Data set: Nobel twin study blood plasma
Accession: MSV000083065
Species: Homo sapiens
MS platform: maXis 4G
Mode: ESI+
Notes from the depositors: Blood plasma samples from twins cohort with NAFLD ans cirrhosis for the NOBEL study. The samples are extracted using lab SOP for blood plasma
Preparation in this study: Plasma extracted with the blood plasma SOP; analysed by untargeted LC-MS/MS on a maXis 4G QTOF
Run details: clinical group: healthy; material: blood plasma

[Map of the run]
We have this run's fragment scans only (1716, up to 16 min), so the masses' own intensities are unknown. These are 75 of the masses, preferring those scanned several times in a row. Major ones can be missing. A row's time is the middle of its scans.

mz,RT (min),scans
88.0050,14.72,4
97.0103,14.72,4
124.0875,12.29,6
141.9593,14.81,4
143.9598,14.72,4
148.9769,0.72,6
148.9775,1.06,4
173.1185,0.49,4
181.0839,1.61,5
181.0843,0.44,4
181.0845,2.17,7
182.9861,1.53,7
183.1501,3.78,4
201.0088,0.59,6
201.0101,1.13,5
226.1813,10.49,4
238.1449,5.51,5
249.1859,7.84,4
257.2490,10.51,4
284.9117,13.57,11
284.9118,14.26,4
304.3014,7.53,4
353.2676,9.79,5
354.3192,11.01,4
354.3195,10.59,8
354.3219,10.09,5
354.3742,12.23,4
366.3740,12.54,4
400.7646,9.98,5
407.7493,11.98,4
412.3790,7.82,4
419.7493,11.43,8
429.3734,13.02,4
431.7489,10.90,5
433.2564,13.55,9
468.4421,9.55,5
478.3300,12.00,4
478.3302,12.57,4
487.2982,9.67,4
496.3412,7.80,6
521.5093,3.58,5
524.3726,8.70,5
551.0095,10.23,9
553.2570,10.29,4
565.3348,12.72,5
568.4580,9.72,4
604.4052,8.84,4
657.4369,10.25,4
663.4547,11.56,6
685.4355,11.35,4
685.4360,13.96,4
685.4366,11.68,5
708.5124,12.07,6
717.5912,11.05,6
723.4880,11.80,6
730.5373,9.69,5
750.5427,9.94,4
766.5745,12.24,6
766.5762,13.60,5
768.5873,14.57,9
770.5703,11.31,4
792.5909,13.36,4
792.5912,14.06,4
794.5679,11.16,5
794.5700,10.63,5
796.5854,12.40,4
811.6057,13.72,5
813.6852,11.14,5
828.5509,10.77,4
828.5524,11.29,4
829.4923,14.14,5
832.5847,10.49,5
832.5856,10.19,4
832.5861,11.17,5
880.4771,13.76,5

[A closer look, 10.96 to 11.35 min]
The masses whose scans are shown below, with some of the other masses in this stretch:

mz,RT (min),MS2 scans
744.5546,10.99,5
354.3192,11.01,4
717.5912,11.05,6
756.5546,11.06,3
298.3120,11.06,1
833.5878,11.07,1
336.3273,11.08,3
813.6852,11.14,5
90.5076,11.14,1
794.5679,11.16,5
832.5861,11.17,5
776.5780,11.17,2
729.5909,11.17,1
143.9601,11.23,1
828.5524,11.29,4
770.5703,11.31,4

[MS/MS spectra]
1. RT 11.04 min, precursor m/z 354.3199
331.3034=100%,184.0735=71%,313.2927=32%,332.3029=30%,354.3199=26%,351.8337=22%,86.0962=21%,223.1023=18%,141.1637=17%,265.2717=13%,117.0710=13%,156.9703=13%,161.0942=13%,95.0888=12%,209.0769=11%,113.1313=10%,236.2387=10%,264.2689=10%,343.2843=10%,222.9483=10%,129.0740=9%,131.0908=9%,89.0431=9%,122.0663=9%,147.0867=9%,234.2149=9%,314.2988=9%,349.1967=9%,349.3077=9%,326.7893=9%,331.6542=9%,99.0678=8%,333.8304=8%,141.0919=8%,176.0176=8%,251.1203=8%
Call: Not annotated.

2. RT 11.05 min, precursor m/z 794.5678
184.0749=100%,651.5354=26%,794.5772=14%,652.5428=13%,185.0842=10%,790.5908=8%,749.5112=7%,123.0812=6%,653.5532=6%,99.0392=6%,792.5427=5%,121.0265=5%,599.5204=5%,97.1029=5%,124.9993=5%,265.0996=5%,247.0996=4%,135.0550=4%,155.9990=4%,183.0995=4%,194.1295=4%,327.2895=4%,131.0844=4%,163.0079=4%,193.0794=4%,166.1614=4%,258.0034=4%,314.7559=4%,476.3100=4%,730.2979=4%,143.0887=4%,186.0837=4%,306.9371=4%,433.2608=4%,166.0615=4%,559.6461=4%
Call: Ion formula probably C45H81NO8P+. Estimated probability 0.87. Class: Glycerophospholipids.
Assigned peaks: m/z 123.0812 C8H11O+; m/z 124.9993 C2H6O4P+; m/z 184.0749 C12H10NO+; m/z 185.0842 C12H11NO+•; m/z 265.0996 C14H18O3P+; m/z 327.2895 C20H39O3+; m/z 599.5204 C43H67O+; m/z 652.5428 C39H75NO4P+; m/z 653.5532 C43H73O4+; m/z 749.5112 C43H74O8P+ (C2H7N lost); m/z 794.5772 precursor

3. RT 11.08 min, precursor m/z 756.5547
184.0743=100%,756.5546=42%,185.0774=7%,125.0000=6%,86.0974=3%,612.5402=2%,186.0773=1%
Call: Level 3: PC 34:3 | C42H78NO8P | [M+H]+.
Assigned peaks: m/z 125.0000 C2H6O4P+; m/z 756.5546 precursor

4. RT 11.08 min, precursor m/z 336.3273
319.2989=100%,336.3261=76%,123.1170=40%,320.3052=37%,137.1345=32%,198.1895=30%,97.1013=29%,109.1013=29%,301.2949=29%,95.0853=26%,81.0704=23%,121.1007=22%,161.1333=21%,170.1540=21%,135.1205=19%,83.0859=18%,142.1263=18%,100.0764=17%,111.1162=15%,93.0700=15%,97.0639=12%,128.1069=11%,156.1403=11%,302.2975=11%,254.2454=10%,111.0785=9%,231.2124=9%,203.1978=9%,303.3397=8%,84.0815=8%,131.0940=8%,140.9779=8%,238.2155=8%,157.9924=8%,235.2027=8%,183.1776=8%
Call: Likely the lipid FA 22:2 amide (C22H41NO, [M+H]+). Estimated probability 0.75.
Assigned peaks: m/z 81.0704 C6H9+; m/z 83.0859 C6H11+; m/z 84.0815 C5H10N+; m/z 93.0700 C7H9+; m/z 95.0853 C7H11+; m/z 97.0639 C6H9O+; m/z 97.1013 C7H13+; m/z 100.0764 C5H10NO+; m/z 109.1013 C8H13+; m/z 111.1162 C8H15+; m/z 121.1007 C9H13+; m/z 123.1170 C9H15+; m/z 128.1069 C7H14NO+; m/z 161.1333 C12H17+; m/z 170.1540 C10H20NO+; m/z 238.2155 C15H28NO+ (C7H14 lost); m/z 319.2989 C22H39O+ (NH3 lost); m/z 336.3261 precursor

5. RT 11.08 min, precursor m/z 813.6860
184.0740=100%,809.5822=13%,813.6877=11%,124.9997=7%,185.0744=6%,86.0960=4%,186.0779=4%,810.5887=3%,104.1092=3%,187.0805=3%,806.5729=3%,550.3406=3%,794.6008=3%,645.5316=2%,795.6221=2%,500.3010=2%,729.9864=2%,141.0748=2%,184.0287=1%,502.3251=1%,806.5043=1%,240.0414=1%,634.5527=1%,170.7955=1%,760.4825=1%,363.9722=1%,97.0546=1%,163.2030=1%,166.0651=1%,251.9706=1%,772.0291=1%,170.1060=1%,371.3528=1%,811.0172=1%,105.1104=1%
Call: Level 3: SM 42:2;O2 | C47H93N2O6P | [M+H]+. Sum composition; the individual chains are not resolved.
Assigned peaks: m/z 124.9997 C2H6O4P+; m/z 184.0740 C5H15NO4P+; m/z 813.6877 precursor

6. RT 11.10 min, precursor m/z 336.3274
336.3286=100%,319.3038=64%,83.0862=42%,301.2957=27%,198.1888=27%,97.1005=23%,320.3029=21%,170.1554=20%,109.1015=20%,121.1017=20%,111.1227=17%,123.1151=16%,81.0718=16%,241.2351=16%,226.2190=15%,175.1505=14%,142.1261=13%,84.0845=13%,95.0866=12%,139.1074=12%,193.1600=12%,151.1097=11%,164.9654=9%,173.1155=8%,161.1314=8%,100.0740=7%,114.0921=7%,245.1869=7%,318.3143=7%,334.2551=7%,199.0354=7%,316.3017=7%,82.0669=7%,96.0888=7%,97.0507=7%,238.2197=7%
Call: Unassigned.

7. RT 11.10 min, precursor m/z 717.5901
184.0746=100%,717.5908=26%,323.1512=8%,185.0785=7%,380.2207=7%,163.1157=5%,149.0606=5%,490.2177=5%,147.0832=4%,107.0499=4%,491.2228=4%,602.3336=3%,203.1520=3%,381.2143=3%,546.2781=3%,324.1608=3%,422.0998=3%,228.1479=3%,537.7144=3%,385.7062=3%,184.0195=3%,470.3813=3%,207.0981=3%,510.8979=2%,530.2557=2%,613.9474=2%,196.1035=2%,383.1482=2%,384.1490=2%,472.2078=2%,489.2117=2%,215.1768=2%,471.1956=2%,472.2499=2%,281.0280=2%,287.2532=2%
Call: Fragments are those of a sphingomyelin. Mass fits SM 35:1;O2, C40H81N2O6P, as [M+H]+. Only the total of carbons and double bonds is known.
Assigned peaks: m/z 149.0606 C9H9O2+; m/z 184.0746 C12H10NO+; m/z 717.5908 precursor

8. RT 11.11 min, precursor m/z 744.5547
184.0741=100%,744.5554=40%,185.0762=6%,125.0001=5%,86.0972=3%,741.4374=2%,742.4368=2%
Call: The ion is C41H79NO8P+. Estimated probability 1.00.
Assigned peaks: m/z 125.0001 C2H6O4P+; m/z 184.0741 C5H15NO4P+; m/z 744.5554 precursor

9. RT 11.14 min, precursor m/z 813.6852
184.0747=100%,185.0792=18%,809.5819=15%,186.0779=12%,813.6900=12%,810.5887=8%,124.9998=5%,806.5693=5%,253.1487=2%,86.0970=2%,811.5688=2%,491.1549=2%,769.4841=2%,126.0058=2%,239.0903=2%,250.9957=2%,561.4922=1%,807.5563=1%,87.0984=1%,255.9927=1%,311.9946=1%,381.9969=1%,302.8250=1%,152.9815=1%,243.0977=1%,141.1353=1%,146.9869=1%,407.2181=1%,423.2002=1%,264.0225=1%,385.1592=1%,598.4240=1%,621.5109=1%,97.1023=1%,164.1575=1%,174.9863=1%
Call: [M+H]+ of SM 42:2;O2, C47H93N2O6P (rule-based lipid annotation).
Assigned peaks: m/z 124.9998 C2H6O4P+; m/z 184.0747 C12H10NO+; m/z 813.6900 precursor

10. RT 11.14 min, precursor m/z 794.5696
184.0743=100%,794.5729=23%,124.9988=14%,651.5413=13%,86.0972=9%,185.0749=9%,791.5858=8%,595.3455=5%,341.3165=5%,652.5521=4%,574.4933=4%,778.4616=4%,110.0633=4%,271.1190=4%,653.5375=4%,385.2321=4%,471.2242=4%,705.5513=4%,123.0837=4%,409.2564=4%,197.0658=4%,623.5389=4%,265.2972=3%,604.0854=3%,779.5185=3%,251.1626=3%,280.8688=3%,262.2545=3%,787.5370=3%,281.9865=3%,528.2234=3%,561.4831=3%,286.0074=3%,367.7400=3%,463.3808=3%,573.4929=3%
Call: The ion is C45H81NO8P+. Estimated probability 0.99. Class: Glycerophospholipids.
Assigned peaks: m/z 86.0972 C5H12N+; m/z 184.0743 C5H15NO4P+; m/z 574.4933 C33H69NO4P+; m/z 794.5729 precursor

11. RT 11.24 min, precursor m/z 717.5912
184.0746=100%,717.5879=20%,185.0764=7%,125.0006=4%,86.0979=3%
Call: The ion is C40H82N2O6P+. A better scan would help confirm this.

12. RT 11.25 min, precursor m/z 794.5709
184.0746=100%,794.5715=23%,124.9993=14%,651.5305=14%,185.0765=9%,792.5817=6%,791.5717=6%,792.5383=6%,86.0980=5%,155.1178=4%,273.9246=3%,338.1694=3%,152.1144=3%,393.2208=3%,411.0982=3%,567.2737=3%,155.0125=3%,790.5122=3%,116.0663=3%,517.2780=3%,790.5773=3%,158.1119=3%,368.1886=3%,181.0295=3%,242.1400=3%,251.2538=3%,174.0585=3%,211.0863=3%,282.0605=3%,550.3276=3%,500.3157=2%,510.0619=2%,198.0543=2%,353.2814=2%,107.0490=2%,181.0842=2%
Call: The ion is C45H81NO8P+.

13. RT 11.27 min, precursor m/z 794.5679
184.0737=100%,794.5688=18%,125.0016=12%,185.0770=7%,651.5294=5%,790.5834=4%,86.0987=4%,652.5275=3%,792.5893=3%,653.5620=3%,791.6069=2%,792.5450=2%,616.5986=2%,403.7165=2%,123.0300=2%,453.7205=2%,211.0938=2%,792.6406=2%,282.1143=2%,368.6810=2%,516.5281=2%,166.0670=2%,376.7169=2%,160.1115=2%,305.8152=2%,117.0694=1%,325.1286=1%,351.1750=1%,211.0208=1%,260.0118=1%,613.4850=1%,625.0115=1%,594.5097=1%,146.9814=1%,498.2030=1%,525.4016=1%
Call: The ion is C45H81NO8P+. Estimated probability 0.96.
Assigned peaks: m/z 184.0737 C5H15NO4P+; m/z 794.5688 precursor

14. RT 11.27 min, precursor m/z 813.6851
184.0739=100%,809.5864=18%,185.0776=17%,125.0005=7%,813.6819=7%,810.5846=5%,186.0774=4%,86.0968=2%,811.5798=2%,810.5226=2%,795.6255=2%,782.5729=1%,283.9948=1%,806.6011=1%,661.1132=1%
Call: SM 42:2;O2, C47H93N2O6P, [M+H]+; sphingomyelin by its class-specific fragments.
Assigned peaks: m/z 125.0005 C2H6O4P+; m/z 184.0739 C5H15NO4P+; m/z 813.6819 precursor

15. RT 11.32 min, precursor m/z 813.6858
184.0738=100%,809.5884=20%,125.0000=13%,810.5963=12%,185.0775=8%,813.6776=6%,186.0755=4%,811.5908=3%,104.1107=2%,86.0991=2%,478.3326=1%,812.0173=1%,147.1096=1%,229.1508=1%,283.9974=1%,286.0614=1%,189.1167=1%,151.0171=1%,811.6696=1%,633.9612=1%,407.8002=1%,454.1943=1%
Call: [M+H]+ of SM 42:2;O2, C47H93N2O6P (rule-based lipid annotation). Only the total of carbons and double bonds is known.
Assigned peaks: m/z 125.0000 C2H6O4P+; m/z 184.0738 C5H15NO4P+; m/z 813.6776 precursor

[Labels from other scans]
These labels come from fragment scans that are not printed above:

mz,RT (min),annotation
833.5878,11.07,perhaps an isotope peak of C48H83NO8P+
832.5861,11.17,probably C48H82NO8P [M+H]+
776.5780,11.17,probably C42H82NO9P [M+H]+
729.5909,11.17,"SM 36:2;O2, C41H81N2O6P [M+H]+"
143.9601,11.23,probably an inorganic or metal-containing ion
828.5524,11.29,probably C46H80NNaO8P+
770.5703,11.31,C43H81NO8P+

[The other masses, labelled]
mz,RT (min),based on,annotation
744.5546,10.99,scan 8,C41H79NO8P+
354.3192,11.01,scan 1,unknown
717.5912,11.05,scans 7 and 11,"SM 35:1;O2, C40H81N2O6P [M+H]+"
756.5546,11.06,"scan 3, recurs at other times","PC 34:3, C42H78NO8P [M+H]+ (perhaps background, or a peak's tail)"
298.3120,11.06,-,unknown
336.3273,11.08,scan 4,"likely FA 22:2 amide, C22H41NO [M+H]+, usually a lab contaminant"
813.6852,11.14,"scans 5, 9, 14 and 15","SM 42:2;O2, C47H93N2O6P [M+H]+"
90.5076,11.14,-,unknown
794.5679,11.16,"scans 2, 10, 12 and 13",tentatively C45H81NO8P+